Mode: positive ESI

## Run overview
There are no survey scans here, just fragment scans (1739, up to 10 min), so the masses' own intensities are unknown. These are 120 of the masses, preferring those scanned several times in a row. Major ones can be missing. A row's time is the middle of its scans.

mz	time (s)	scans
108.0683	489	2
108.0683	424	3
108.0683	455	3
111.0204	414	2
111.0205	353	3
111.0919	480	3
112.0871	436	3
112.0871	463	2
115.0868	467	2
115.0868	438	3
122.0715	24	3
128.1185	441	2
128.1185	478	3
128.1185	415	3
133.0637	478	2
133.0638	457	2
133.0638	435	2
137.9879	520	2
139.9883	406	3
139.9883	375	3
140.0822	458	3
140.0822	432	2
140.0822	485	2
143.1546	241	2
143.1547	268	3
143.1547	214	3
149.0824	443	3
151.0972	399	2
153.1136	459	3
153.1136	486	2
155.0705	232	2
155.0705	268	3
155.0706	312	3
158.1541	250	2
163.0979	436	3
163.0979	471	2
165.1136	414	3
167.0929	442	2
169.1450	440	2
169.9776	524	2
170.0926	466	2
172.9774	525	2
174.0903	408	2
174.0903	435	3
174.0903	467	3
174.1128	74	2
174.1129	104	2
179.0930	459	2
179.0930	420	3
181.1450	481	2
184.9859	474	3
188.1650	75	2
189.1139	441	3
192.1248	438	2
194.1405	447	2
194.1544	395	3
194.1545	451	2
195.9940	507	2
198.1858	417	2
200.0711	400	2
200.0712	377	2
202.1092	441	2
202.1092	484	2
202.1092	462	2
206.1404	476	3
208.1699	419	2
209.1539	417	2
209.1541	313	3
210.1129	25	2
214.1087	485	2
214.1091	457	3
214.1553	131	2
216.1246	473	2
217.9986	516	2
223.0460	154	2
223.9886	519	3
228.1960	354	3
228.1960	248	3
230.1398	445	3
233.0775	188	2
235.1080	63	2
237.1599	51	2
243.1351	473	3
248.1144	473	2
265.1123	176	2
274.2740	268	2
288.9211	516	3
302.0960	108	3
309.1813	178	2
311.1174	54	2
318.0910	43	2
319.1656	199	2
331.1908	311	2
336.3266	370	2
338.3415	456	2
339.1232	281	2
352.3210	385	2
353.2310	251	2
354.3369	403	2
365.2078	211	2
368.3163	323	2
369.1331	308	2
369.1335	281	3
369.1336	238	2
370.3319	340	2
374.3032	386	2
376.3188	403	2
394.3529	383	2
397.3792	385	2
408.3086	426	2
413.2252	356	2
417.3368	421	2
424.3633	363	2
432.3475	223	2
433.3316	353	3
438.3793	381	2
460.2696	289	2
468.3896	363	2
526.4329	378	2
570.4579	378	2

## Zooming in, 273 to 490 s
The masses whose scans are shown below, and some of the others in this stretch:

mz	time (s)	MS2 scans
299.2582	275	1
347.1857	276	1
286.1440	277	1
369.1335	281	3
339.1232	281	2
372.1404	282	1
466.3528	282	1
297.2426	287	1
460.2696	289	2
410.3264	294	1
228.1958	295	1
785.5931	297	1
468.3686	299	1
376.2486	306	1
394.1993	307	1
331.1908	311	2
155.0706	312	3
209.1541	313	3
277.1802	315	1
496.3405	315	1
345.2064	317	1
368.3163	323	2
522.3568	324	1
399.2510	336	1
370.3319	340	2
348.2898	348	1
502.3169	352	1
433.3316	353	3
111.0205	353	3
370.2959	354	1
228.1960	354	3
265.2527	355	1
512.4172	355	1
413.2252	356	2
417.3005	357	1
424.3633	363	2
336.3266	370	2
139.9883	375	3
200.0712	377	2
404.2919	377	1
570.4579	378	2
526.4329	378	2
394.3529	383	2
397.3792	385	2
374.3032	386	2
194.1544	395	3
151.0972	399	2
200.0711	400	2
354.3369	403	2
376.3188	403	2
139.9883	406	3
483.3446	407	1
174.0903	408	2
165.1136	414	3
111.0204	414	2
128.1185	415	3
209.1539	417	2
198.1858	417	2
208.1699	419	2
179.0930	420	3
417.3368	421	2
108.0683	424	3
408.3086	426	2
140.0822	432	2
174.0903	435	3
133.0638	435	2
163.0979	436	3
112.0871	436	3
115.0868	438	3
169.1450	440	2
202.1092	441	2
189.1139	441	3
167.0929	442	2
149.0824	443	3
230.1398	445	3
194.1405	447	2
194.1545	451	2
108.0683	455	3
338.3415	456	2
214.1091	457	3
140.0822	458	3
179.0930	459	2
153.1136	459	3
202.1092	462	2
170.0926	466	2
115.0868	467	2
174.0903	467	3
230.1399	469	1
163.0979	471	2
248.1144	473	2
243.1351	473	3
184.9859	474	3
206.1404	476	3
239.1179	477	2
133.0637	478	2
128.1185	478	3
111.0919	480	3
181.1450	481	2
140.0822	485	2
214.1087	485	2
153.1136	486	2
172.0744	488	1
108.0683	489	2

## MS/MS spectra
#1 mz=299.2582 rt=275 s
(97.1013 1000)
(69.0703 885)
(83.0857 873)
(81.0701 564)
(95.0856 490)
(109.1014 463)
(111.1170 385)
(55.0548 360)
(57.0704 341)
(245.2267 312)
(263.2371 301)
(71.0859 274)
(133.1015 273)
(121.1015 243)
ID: Ion formula C18H35O3+; adduct and structure open.
Assigned peaks: 263.2371 C18H31O+ (2 H2O lost); 245.2267 C18H29+ (3 H2O lost); 133.1015 C10H13+; 121.1015 C9H13+; 111.1170 C8H15+ (C10H20O3 lost); 109.1014 C8H13+ (C10H22O3 lost); 97.1013 C7H13+; 95.0856 C7H11+; 83.0857 C6H11+; 81.0701 C6H9+; 71.0859 C5H11+; 69.0703 C5H9+; 57.0704 C4H9+; 55.0548 C4H7+

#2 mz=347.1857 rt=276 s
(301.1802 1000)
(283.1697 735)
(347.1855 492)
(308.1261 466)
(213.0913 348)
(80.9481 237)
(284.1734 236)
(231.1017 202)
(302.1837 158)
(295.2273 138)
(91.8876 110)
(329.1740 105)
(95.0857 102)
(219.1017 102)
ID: C20H27O5+; most likely C20H26O5 as [M+H]+. No structure assigned.
Assigned peaks: 347.1855 C20H27O5+ precursor; 301.1802 C19H25O3+ (CH2O2 lost); 283.1697 C19H23O2+ (CH2O2 + H2O lost); 231.1017 C14H15O3+ (C6H12O2 lost); 219.1017 C13H15O3+ (C7H12O2 lost); 213.0913 C14H13O2+ (C6H14O3 lost); 95.0857 C7H11+

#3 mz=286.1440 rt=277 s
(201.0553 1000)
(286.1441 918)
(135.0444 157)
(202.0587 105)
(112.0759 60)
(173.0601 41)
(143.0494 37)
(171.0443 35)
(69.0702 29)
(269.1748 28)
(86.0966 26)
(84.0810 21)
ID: Neutral formula C17H19NO3 ([M+H]+); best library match Piperine, SMILES C1CCN(C(=O)C=CC=Cc2ccc3c(c2)OCO3)CC1. Isomers are not excluded.
Assigned peaks: 286.1441 C17H20NO3+ precursor; 201.0553 C12H9O3+ (C5H11N lost); 173.0601 C11H9O2+ (C6H11NO lost); 171.0443 C11H7O2+ (C6H13NO lost); 143.0494 C10H7O+ (C7H13NO2 lost); 135.0444 C8H7O2+ (C9H13NO lost); 112.0759 C6H10NO+ (C11H10O2 lost); 86.0966 C5H12N+; 84.0810 C5H10N+ tetrahydropyridinium (piperidine type)

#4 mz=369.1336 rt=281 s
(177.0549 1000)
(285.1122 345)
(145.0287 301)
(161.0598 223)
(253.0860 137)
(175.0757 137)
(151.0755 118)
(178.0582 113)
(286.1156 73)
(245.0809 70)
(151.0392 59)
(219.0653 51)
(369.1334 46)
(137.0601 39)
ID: [M+H]+ of curcumin (C21H20O6); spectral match. COc1cc(C=CC(=O)CC(=O)C=Cc2ccc(O)c(OC)c2)ccc1O Alternative with the same formula: COc1cc(C=CC(=O)C=C(O)C=Cc2ccc(O)c(OC)c2)ccc1O.
Assigned peaks: 369.1334 C21H21O6+ precursor; 285.1122 C17H17O4+ (C4H4O2 lost); 253.0860 C16H13O3+ (C5H8O3 lost); 245.0809 C14H13O4+ (C7H8O2 lost); 219.0653 C12H11O4+ (C9H10O2 lost); 177.0549 C10H9O3+ (C11H12O3 lost); 175.0757 C11H11O2+ (C10H10O4 lost); 161.0598 C10H9O2+; 151.0755 C9H11O2+; 151.0392 C8H7O3+; 145.0287 C9H5O2+; 137.0601 C8H9O2+

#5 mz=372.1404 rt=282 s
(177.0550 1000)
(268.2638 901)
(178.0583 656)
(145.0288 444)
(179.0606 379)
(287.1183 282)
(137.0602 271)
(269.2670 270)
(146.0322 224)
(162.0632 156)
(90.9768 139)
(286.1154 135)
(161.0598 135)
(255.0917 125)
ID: By mass alone: 137.0602 C8H9O2+.

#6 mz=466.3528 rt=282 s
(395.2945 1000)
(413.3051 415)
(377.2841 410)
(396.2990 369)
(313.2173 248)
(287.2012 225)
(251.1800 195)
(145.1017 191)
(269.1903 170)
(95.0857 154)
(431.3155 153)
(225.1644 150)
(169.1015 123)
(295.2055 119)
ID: C27H48NO5+; most likely C27H44O5 as [M+NH4]+. No structure assigned.
Structure candidates for C27H44O5 [M+NH4]+, most likely first: 0.15 3alpha,12alpha-Dihydroxy-7-oxo-5beta-cholestan-26-oic acid, CC(CCCC(C)C1CCC2C3C(=O)CC4CC(O)CCC4(C)C3CC(O)C12C)C(=O)O; 0.04 CC1(C)CCC(C(C)(O)C2CCC3(O)C4=CCC5CC(O)C(O)CC5(C)C4CCC23C)O1; 0.81 not listed
Assigned peaks: 431.3155 C27H43O4+ (H2O + NH3 lost); 413.3051 C27H41O3+ (2 H2O + NH3 lost); 395.2945 C27H39O2+; 377.2841 C27H37O+; 251.1800 C19H23+; 225.1644 C17H21+; 169.1015 C13H13+; 145.1017 C11H13+; 95.0857 C7H11+

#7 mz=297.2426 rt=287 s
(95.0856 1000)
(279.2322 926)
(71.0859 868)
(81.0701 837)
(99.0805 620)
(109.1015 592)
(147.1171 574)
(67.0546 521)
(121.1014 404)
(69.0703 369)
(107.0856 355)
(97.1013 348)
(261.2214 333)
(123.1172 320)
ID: Ion formula C18H33O3+; adduct and structure open.
Assigned peaks: 279.2322 C18H31O2+ (H2O lost); 261.2214 C18H29O+ (2 H2O lost); 147.1171 C11H15+; 123.1172 C9H15+ (C9H18O3 lost); 121.1014 C9H13+ (C9H20O3 lost); 109.1015 C8H13+ (C10H20O3 lost); 107.0856 C8H11+ (C10H22O3 lost); 99.0805 C6H11O+ (C12H22O2 lost); 97.1013 C7H13+; 95.0856 C7H11+; 81.0701 C6H9+; 71.0859 C5H11+; 69.0703 C5H9+; 67.0546 C5H7+

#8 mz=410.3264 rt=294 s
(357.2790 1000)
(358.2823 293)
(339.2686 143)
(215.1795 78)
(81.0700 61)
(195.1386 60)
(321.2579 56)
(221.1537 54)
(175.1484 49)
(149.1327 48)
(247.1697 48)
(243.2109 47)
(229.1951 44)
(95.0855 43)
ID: Level 2: Deoxycholic acid | C24H40O4 | [M+NH4]+ | CC(CCC(=O)O)C1CCC2C3CCC4CC(O)CCC4(C)C3CC(O)C12C Ambiguous: ChenoDeoxyCholic acid (CC(CCC(=O)O)C1CCC2C3C(O)CC4CC(O)CCC4(C)C3CCC12C) fits too.
Assigned peaks: 357.2790 C24H37O2+ (2 H2O + NH3 lost); 339.2686 C24H35O+; 321.2579 C24H33+; 221.1537 C14H21O2+ (C10H23NO2 lost); 215.1795 C16H23+; 195.1386 C12H19O2+; 175.1484 C13H19+; 149.1327 C11H17+; 95.0855 C7H11+; 81.0700 C6H9+

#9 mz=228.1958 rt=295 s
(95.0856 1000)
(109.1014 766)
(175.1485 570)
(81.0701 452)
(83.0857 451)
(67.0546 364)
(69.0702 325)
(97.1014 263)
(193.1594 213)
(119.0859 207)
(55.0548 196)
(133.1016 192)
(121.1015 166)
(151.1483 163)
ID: Ion formula C13H26NO2+; adduct and structure open. Likely class: Fatty Acyls.
Assigned peaks: 193.1594 C13H21O+ (H2O + NH3 lost); 175.1485 C13H19+ (2 H2O + NH3 lost); 151.1483 C11H19+ (C2H7NO2 lost); 133.1016 C10H13+; 121.1015 C9H13+; 119.0859 C9H11+; 109.1014 C8H13+ (C5H13NO2 lost); 97.1014 C7H13+ (C6H13NO2 lost); 95.0856 C7H11+ (C6H15NO2 lost); 83.0857 C6H11+ (C7H15NO2 lost); 81.0701 C6H9+ (C7H17NO2 lost); 69.0702 C5H9+ (C8H17NO2 lost); 67.0546 C5H7+ (C8H19NO2 lost); 55.0548 C4H7+ (C9H19NO2 lost)

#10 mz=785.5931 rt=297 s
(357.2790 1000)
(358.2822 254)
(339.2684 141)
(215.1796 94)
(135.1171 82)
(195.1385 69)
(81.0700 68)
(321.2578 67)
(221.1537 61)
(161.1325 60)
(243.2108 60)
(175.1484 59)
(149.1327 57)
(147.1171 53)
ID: Appears at about the same time as scan 8, and together they fit one molecule, C24H40O4, as [M+NH4]+ there and [2M+H]+ here. The ion is then C48H81O8+.
Assigned peaks: 357.2790 C24H37O2+; 339.2684 C24H35O+; 321.2578 C24H33+; 243.2108 C18H27+; 221.1537 C14H21O2+; 215.1796 C16H23+; 195.1385 C12H19O2+; 175.1484 C13H19+; 161.1325 C12H17+; 149.1327 C11H17+; 147.1171 C11H15+; 135.1171 C10H15+; 81.0700 C6H9+

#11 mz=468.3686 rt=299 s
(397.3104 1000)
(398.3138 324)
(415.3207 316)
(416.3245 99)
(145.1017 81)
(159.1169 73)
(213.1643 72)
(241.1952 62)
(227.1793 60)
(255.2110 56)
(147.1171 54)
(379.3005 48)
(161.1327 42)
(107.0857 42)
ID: trihydroxycholestanoic acid, C27H46O5, [M+NH4]+, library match (level 2). SMILES CC(CCCC(C)C1CCC2C3C(O)CC4CC(O)CCC4(C)C3CC(O)C12C)C(=O)O.
Assigned peaks: 415.3207 C27H43O3+ (2 H2O + NH3 lost); 397.3104 C27H41O2+; 379.3005 C27H39O+; 255.2110 C19H27+; 241.1952 C18H25+; 227.1793 C17H23+; 213.1643 C16H21+; 161.1327 C12H17+; 159.1169 C12H15+; 147.1171 C11H15+; 145.1017 C11H13+; 107.0857 C8H11+

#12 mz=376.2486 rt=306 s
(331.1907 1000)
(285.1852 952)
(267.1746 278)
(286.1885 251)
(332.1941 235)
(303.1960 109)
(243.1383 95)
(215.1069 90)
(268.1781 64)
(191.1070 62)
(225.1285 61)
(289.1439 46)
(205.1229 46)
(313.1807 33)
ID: C22H34NO4+; most likely C22H30O4 as [M+NH4]+. No structure assigned.
Assigned peaks: 331.1907 C20H27O4+ (C2H7N lost); 303.1960 C19H27O3+ (C3H7NO lost); 289.1439 C17H21O4+ (C5H13N lost); 285.1852 C19H25O2+ (C3H9NO2 lost); 267.1746 C19H23O+; 243.1383 C16H19O2+ (C6H15NO2 lost); 215.1069 C14H15O2+ (C8H19NO2 lost); 205.1229 C13H17O2+ (C9H17NO2 lost); 191.1070 C12H15O2+ (C10H19NO2 lost)

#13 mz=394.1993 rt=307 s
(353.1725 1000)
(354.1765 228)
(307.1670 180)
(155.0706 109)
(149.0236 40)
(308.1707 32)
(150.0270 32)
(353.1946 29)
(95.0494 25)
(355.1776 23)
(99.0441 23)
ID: Tentative composition C22H29NNaO4+. Another ion of the same compound would help confirm this.
Assigned peaks: 353.1725 C20H26NaO4+ (C2H3N lost); 307.1670 C19H24NaO2+ (C3H5NO2 lost); 155.0706 C8H11O3+; 149.0236 C8H5O3+

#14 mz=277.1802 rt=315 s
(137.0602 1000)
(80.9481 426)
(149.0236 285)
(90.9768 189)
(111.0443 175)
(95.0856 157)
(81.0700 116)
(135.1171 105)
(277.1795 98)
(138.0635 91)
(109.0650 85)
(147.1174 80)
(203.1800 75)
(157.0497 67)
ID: Ion formula C17H25O3+; adduct and structure open.
Structure candidates for C17H24O3 [M+H]+, most likely first: 0.17 shogaol, CCCCCC=CC(=O)CCc1ccc(O)c(OC)c1; 0.83 not listed
Assigned peaks: 277.1795 C17H25O3+ precursor; 203.1800 C15H23+ (C2H2O3 lost); 149.0236 C8H5O3+ (C9H20 lost); 147.1174 C11H15+ (C6H10O3 lost); 137.0602 C8H9O2+ (C9H16O lost); 135.1171 C10H15+ (C7H10O3 lost); 111.0443 C6H7O2+ (C11H18O lost); 109.0650 C7H9O+ (C10H16O2 lost); 95.0856 C7H11+ (C10H14O3 lost); 81.0700 C6H9+ (C11H16O3 lost)

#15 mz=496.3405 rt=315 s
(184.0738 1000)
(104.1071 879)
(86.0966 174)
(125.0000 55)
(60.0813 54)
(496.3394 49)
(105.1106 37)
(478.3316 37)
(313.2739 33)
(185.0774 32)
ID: Fragments are those of a lysophosphatidylcholine. Mass fits LPC 16:0, C24H50NO7P, as [M+H]+.
Assigned peaks: 496.3394 C24H51NO7P+ precursor; 184.0738 C5H15NO4P+; 125.0000 C2H6O4P+; 104.1071 C5H14NO+; 86.0966 C5H12N+; 60.0813 C3H10N+

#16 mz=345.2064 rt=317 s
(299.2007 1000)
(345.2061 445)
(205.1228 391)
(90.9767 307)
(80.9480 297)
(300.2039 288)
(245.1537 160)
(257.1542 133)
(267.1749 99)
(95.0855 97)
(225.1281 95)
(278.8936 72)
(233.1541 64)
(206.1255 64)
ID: C21H29O4+; most likely C21H28O4 as [M+H]+. No structure assigned.
Structure candidates for C21H28O4 [M+H]+, most likely first: 0.08 Triptobenzene H, COc1c(C(C)C)cc(O)c2c1CCC1C(C)=C(C(=O)O)CCC21C; 0.03 COc1c(C(C)C)cc2c(c1O)CC13CCCC(C)(C(=O)O1)C3CC2; 0.03 COc1c(C(C)C)cc2c(c1O)C13CCC(OC1=O)C(C)(C)C3CC2; 0.86 not listed
Assigned peaks: 345.2061 C21H29O4+ precursor; 299.2007 C20H27O2+ (CH2O2 lost); 267.1749 C19H23O+ (C2H6O3 lost); 257.1542 C17H21O2+ (C4H8O2 lost); 245.1537 C16H21O2+ (C5H8O2 lost); 233.1541 C15H21O2+ (C6H8O2 lost); 225.1281 C16H17O+ (C5H12O3 lost); 205.1228 C13H17O2+ (C8H12O2 lost); 95.0855 C7H11+

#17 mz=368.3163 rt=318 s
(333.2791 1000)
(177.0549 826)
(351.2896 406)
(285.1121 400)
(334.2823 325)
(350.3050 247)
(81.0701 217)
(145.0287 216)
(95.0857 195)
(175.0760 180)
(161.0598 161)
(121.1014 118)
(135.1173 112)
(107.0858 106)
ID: Ion formula C22H42NO3+; adduct and structure open.
Assigned peaks: 351.2896 C22H39O3+ (NH3 lost); 350.3050 C22H40NO2+ (H2O lost); 333.2791 C22H37O2+ (H2O + NH3 lost); 135.1173 C10H15+; 121.1014 C9H13+; 107.0858 C8H11+; 95.0857 C7H11+; 81.0701 C6H9+

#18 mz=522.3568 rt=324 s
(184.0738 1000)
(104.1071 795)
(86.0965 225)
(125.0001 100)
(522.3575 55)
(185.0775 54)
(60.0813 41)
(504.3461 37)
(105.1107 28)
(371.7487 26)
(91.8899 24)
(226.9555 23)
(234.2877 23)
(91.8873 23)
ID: Lipid: LPC 18:1 (C26H52NO7P, [M+H]+).
Assigned peaks: 522.3575 C26H53NO7P+ precursor; 184.0738 C5H15NO4P+; 125.0001 C2H6O4P+; 104.1071 C5H14NO+; 86.0965 C5H12N+; 60.0813 C3H10N+

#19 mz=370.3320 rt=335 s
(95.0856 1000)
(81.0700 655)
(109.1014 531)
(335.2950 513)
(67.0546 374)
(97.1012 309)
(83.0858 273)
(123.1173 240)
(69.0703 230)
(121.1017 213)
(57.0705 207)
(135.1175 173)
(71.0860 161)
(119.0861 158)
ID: C22H44NO3+; most likely C22H43NO3 as [M+H]+. No structure assigned.
Assigned peaks: 335.2950 C22H39O2+ (H2O + NH3 lost); 135.1175 C10H15+; 123.1173 C9H15+; 121.1017 C9H13+; 119.0861 C9H11+; 109.1014 C8H13+; 97.1012 C7H13+; 95.0856 C7H11+; 83.0858 C6H11+; 81.0700 C6H9+; 71.0860 C5H11+; 69.0703 C5H9+; 67.0546 C5H7+; 57.0705 C4H9+

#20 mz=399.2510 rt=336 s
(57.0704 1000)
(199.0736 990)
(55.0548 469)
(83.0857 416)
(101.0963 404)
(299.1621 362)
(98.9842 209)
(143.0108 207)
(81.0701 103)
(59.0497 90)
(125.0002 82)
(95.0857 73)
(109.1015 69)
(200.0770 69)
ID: [M+H]+ of C18H39O7P: Tri(butoxyethyl)phosphate, CCCCOCCOP(=O)(OCCOCCCC)OCCOCCCC.
Structure candidates for C18H39O7P [M+H]+, most likely first: 0.94 Tri(butoxyethyl)phosphate, CCCCOCCOP(=O)(OCCOCCCC)OCCOCCCC; 0.06 not listed
Assigned peaks: 299.1621 C12H28O6P+ (C6H12O lost); 199.0736 C6H16O5P+; 143.0108 C2H8O5P+; 125.0002 C2H6O4P+; 109.1015 C8H13+; 101.0963 C6H13O+; 98.9842 H4O4P+; 95.0857 C7H11+; 83.0857 C6H11+; 81.0701 C6H9+; 59.0497 C3H7O+; 57.0704 C4H9+; 55.0548 C4H7+

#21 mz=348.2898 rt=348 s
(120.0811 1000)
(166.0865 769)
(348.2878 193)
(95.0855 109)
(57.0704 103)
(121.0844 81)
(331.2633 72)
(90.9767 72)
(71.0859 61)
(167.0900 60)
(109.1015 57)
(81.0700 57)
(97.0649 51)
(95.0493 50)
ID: Ion formula C22H38NO2+; adduct and structure open.
Assigned peaks: 348.2878 C22H38NO2+ precursor; 331.2633 C22H35O2+ (NH3 lost); 166.0865 C9H12NO2+ (C13H26 lost); 120.0811 C8H10N+; 109.1015 C8H13+; 97.0649 C6H9O+; 95.0855 C7H11+; 95.0493 C6H7O+; 81.0700 C6H9+; 71.0859 C5H11+; 57.0704 C4H9+

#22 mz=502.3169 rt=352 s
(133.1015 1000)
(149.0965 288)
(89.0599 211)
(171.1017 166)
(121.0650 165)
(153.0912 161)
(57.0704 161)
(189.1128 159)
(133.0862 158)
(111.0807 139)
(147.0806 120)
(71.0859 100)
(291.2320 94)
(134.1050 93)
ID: [M+NH4]+ of C29H40O6; best candidate, uncertain: CCCc1ccc(C2OC(C(O)CO)C3OC(c4ccc(CCC)cc4)OC(CCC)C3O2)cc1.
Structure candidates for C29H40O6 [M+NH4]+, most likely first: 0.55 CCCc1ccc(C2OC(C(O)CO)C3OC(c4ccc(CCC)cc4)OC(CCC)C3O2)cc1; 0.45 not listed
Assigned peaks: 291.2320 C19H31O2+; 189.1128 C9H17O4+; 171.1017 C9H15O3+; 153.0912 C9H13O2+; 149.0965 C10H13O+; 147.0806 C10H11O+; 133.1015 C10H13+; 121.0650 C8H9O+; 111.0807 C7H11O+; 71.0859 C5H11+; 57.0704 C4H9+

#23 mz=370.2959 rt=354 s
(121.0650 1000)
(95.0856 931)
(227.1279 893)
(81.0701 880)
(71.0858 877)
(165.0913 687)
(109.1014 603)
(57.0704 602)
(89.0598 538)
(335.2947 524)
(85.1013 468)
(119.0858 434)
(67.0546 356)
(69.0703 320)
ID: C21H40NO4+; most likely C21H36O4 as [M+NH4]+. No structure assigned.
Assigned peaks: 227.1279 C12H19O4+ (C9H21N lost); 165.0913 C10H13O2+; 121.0650 C8H9O+; 119.0858 C9H11+; 109.1014 C8H13+; 95.0856 C7H11+; 85.1013 C6H13+; 81.0701 C6H9+; 71.0858 C5H11+; 69.0703 C5H9+; 67.0546 C5H7+; 57.0704 C4H9+

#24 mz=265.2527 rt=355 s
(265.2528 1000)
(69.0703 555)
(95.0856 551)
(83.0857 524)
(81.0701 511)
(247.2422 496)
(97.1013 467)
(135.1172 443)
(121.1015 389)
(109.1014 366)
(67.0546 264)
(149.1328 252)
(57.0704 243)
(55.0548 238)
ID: Ion formula C18H33O+; adduct and structure open. Likely class: Fatty Acyls.
Assigned peaks: 265.2528 C18H33O+ precursor; 247.2422 C18H31+ (H2O lost); 149.1328 C11H17+ (C7H16O lost); 135.1172 C10H15+ (C8H18O lost); 121.1015 C9H13+ (C9H20O lost); 109.1014 C8H13+ (C10H20O lost); 97.1013 C7H13+ (C11H20O lost); 95.0856 C7H11+ (C11H22O lost); 83.0857 C6H11+ (C12H22O lost); 81.0701 C6H9+ (C12H24O lost); 69.0703 C5H9+ (C13H24O lost); 67.0546 C5H7+ (C13H26O lost); 57.0704 C4H9+; 55.0548 C4H7+

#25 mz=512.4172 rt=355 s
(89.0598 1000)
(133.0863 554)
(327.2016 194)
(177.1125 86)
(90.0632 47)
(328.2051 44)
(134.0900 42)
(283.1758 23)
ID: C26H58NO8+; most likely C26H54O8 as [M+NH4]+. No structure assigned. Likely class: Organooxygen compounds.
Assigned peaks: 327.2016 C14H31O8+ (C12H27N lost); 177.1125 C8H17O4+; 133.0863 C6H13O3+; 89.0598 C4H9O2+

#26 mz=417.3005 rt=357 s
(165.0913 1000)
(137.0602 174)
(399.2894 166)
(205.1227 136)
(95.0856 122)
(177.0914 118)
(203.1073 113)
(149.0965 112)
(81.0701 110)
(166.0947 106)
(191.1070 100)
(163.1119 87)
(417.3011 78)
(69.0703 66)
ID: Tentative composition C26H41O4+.
Assigned peaks: 417.3011 C26H41O4+ precursor; 399.2894 C26H39O3+ (H2O lost); 205.1227 C13H17O2+; 203.1073 C13H15O2+; 191.1070 C12H15O2+; 177.0914 C11H13O2+; 165.0913 C10H13O2+; 163.1119 C11H15O+; 149.0965 C10H13O+; 137.0602 C8H9O2+; 95.0856 C7H11+; 81.0701 C6H9+; 69.0703 C5H9+

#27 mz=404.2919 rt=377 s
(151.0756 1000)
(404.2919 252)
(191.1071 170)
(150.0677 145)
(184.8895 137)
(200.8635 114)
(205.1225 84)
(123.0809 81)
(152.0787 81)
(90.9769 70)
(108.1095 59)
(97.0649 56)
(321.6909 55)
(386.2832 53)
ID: By mass alone: 151.0756 C9H11O2+, 123.0809 C8H11O+, 97.0649 C6H9O+. Tentative formulas, best first: C23H38N3O3+ 0.36.

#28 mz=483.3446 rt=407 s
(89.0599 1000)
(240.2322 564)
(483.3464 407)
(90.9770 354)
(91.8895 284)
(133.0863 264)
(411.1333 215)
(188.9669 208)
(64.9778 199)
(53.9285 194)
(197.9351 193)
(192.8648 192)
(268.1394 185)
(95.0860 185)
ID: Tentative composition C24H52O7P+. Much of the strong signal is not assigned to this ion.

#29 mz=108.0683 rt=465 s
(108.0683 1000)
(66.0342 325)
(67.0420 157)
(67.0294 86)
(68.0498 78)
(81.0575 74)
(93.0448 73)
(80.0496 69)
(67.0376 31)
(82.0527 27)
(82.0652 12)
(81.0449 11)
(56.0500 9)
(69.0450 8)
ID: Mass differences fit HCN to 81.0575. By mass alone: 93.0448 C5H5N2+, 80.0496 C5H6N+, 68.0498 C4H6N+, 67.0294 C3H3N2+, 66.0342 C4H4N+.

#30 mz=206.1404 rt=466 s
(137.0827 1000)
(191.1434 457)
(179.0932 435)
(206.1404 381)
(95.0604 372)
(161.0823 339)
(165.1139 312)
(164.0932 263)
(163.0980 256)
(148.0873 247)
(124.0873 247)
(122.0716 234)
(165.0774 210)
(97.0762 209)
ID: Tentative composition C10H16N5+.
Assigned peaks: 206.1404 C10H16N5+ precursor; 165.1139 C8H13N4+ (C2H3N lost); 164.0932 C7H10N5+ (C3H6 lost); 163.0980 C8H11N4+ (C2H5N lost); 161.0823 C8H9N4+ (C2H7N lost); 148.0873 C8H10N3+ (C2H6N2 lost); 137.0827 C6H9N4+ (C4H7N lost); 124.0873 C6H10N3+ (C4H6N2 lost); 122.0716 C6H8N3+ (C4H8N2 lost); 97.0762 C5H9N2+ (C5H7N3 lost); 95.0604 C5H7N2+ (C5H9N3 lost)

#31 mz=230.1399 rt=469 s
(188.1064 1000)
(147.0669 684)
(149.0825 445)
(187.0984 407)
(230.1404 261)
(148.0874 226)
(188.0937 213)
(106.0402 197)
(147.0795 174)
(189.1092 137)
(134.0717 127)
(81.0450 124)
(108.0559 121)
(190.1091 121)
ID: Tentative composition C12H16N5+. Another ion of the same compound would help confirm this.
Assigned peaks: 230.1404 C12H16N5+ precursor; 190.1091 C9H12N5+ (C3H4 lost); 188.1064 C10H12N4+•; 188.0937 C9H10N5+ (C3H6 lost); 187.0984 C10H11N4+ (C2H5N lost); 149.0825 C7H9N4+ (C5H7N lost); 148.0874 C8H10N3+ (C4H6N2 lost); 147.0795 C8H9N3+•; 147.0669 C7H7N4+ (C5H9N lost); 134.0717 C7H8N3+ (C5H8N2 lost); 108.0559 C5H6N3+ (C7H10N2 lost); 106.0402 C5H4N3+ (C7H12N2 lost); 81.0450 C4H5N2+ (C8H11N3 lost)

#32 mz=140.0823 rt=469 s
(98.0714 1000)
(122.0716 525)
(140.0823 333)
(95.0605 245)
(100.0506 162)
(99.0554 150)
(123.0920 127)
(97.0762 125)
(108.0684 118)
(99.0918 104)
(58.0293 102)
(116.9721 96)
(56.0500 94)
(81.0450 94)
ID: C6H10N3O+; most likely C6H9N3O as [M+H]+. No structure assigned.
Assigned peaks: 140.0823 C6H10N3O+ precursor; 122.0716 C6H8N3+ (H2O lost); 100.0506 C3H6N3O+ (C3H4 lost); 99.0554 C4H7N2O+ (C2H3N lost); 98.0714 C4H8N3+ (C2H2O lost); 97.0762 C5H9N2+ (HNCO lost); 95.0605 C5H7N2+ (CH3NO lost); 81.0450 C4H5N2+ (C2H5NO lost); 58.0293 C2H4NO+ (C4H6N2 lost); 56.0500 C3H6N+ (C3H4N2O lost)

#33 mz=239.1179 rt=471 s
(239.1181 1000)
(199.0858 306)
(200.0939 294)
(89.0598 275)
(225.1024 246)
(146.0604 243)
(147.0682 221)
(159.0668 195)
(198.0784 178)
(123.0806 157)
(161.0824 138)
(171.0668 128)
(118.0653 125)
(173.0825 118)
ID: Tentative composition C15H15N2O+. This scan alone may not settle the call.

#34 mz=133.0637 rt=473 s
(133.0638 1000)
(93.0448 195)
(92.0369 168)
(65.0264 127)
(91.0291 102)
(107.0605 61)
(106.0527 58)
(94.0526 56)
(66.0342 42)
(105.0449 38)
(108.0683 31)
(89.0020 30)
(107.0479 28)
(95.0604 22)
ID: Mass differences fit HCN to 106.0527. By mass alone: 105.0449 C6H5N2+, 93.0448 C5H5N2+, 91.0291 C5H3N2+, 66.0342 C4H4N+.

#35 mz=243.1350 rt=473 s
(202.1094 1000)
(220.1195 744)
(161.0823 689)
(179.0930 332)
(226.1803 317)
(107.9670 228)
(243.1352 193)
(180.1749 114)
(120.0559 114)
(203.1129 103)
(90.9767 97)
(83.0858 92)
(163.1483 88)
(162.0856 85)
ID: Tentative composition C12H15N6+. Another ion of the same compound would help confirm this.

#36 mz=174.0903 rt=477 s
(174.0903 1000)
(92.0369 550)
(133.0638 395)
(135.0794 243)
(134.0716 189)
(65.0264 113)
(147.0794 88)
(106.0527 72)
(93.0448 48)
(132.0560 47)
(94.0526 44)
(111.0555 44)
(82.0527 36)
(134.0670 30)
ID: Mass differences fit HCN to 147.0794. By mass alone: 134.0716 C7H8N3+, 132.0560 C7H6N3+.

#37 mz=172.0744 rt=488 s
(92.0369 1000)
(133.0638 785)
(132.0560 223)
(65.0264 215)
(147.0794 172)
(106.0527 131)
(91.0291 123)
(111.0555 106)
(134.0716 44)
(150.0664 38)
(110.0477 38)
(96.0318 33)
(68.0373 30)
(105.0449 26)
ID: By mass alone: 132.0560 C7H6N3+.

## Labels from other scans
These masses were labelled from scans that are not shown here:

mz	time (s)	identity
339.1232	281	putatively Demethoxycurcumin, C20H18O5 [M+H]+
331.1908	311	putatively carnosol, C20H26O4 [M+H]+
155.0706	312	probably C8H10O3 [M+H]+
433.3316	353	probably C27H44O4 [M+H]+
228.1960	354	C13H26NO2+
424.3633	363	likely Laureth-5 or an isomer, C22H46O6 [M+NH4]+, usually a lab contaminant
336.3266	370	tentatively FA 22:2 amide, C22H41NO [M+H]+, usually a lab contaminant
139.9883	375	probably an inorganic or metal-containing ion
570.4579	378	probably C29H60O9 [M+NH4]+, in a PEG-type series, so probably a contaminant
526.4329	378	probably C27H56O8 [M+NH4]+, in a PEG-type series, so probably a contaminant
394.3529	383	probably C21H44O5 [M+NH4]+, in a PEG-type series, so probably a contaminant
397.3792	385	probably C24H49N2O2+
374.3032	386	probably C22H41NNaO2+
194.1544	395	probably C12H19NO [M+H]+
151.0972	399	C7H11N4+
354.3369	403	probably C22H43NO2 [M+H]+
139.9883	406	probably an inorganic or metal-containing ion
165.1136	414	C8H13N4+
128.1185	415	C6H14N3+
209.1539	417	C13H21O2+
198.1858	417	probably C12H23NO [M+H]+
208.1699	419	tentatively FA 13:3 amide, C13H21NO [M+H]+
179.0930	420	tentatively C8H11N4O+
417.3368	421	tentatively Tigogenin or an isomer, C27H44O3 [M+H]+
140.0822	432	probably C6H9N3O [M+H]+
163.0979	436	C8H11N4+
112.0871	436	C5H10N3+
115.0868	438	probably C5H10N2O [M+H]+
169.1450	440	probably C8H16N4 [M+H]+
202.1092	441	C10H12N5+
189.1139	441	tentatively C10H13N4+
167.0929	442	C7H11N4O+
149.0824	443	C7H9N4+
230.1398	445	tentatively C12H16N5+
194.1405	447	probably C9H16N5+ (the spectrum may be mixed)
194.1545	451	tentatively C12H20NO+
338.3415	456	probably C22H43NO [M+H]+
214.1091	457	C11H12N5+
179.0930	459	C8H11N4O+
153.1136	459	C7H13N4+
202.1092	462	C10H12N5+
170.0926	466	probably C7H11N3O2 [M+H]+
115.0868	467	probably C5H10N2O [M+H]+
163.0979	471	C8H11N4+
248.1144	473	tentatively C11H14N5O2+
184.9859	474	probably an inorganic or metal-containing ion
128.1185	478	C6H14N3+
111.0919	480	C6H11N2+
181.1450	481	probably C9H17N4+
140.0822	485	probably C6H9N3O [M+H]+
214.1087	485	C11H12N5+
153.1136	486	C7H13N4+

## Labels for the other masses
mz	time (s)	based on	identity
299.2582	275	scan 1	C18H35O3+
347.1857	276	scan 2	probably C20H26O5 [M+H]+
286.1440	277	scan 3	putatively Piperine, C17H19NO3 [M+H]+
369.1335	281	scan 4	putatively curcumin or an isomer, C21H20O6 [M+H]+
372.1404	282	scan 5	unknown
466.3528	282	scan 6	probably C27H44O5 [M+NH4]+
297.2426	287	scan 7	C18H33O3+
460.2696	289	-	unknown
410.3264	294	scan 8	putatively Deoxycholic acid or an isomer, C24H40O4 [M+NH4]+
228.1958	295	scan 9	C13H26NO2+
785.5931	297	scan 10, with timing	probably [2M+H]+ of the molecule that gives 410.3264 (putatively Deoxycholic acid or an isomer)
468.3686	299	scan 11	putatively trihydroxycholestanoic acid, C27H46O5 [M+NH4]+
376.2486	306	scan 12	probably C22H30O4 [M+NH4]+
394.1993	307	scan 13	tentatively C22H29NNaO4+
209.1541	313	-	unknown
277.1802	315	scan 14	C17H25O3+
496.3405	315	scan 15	LPC 16:0, C24H50NO7P [M+H]+
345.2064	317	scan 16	probably C21H28O4 [M+H]+
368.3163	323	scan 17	C22H42NO3+
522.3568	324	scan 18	LPC 18:1, C26H52NO7P [M+H]+
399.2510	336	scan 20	Tri(butoxyethyl)phosphate, C18H39O7P [M+H]+, usually a lab contaminant
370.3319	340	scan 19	probably C22H43NO3 [M+H]+
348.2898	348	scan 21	C22H38NO2+
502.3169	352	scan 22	tentatively CCCc1ccc(C2OC(C(O)CO)C3OC(c4ccc(CCC)cc4)OC(CCC)C3O2)cc1, C29H40O6 [M+NH4]+
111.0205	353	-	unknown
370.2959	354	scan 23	probably C21H36O4 [M+NH4]+
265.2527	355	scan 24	C18H33O+
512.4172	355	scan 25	probably C26H54O8 [M+NH4]+, in a PEG-type series, so probably a contaminant
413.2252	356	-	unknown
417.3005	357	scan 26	tentatively C26H41O4+
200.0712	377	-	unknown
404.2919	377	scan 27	unknown
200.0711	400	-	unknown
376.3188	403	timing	probably [M+Na]+ of the molecule that gives 354.3369 (C22H43NO2)
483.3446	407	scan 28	tentatively C24H52O7P+ (the spectrum may be mixed)
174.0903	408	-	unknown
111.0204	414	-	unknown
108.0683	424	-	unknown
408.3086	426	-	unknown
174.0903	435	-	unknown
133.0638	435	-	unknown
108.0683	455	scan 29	unknown
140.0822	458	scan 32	probably C6H9N3O [M+H]+
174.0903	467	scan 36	unknown
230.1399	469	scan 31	tentatively C12H16N5+
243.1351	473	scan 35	tentatively C12H15N6+
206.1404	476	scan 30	tentatively C10H16N5+
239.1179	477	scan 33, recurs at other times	tentatively C15H15N2O+ (perhaps background, or a peak's tail)
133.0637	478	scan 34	unknown
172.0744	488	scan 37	unknown
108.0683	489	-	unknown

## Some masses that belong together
- At 294 s, 2 masses probably come from one molecule, putatively Deoxycholic acid or an isomer (C24H40O4): 410.3264 [M+NH4]+ and 785.5931 [2M+H]+.
- At 403 s, 2 masses probably come from one molecule, C22H43NO2: 354.3369 [M+H]+ and 376.3188 [M+Na]+.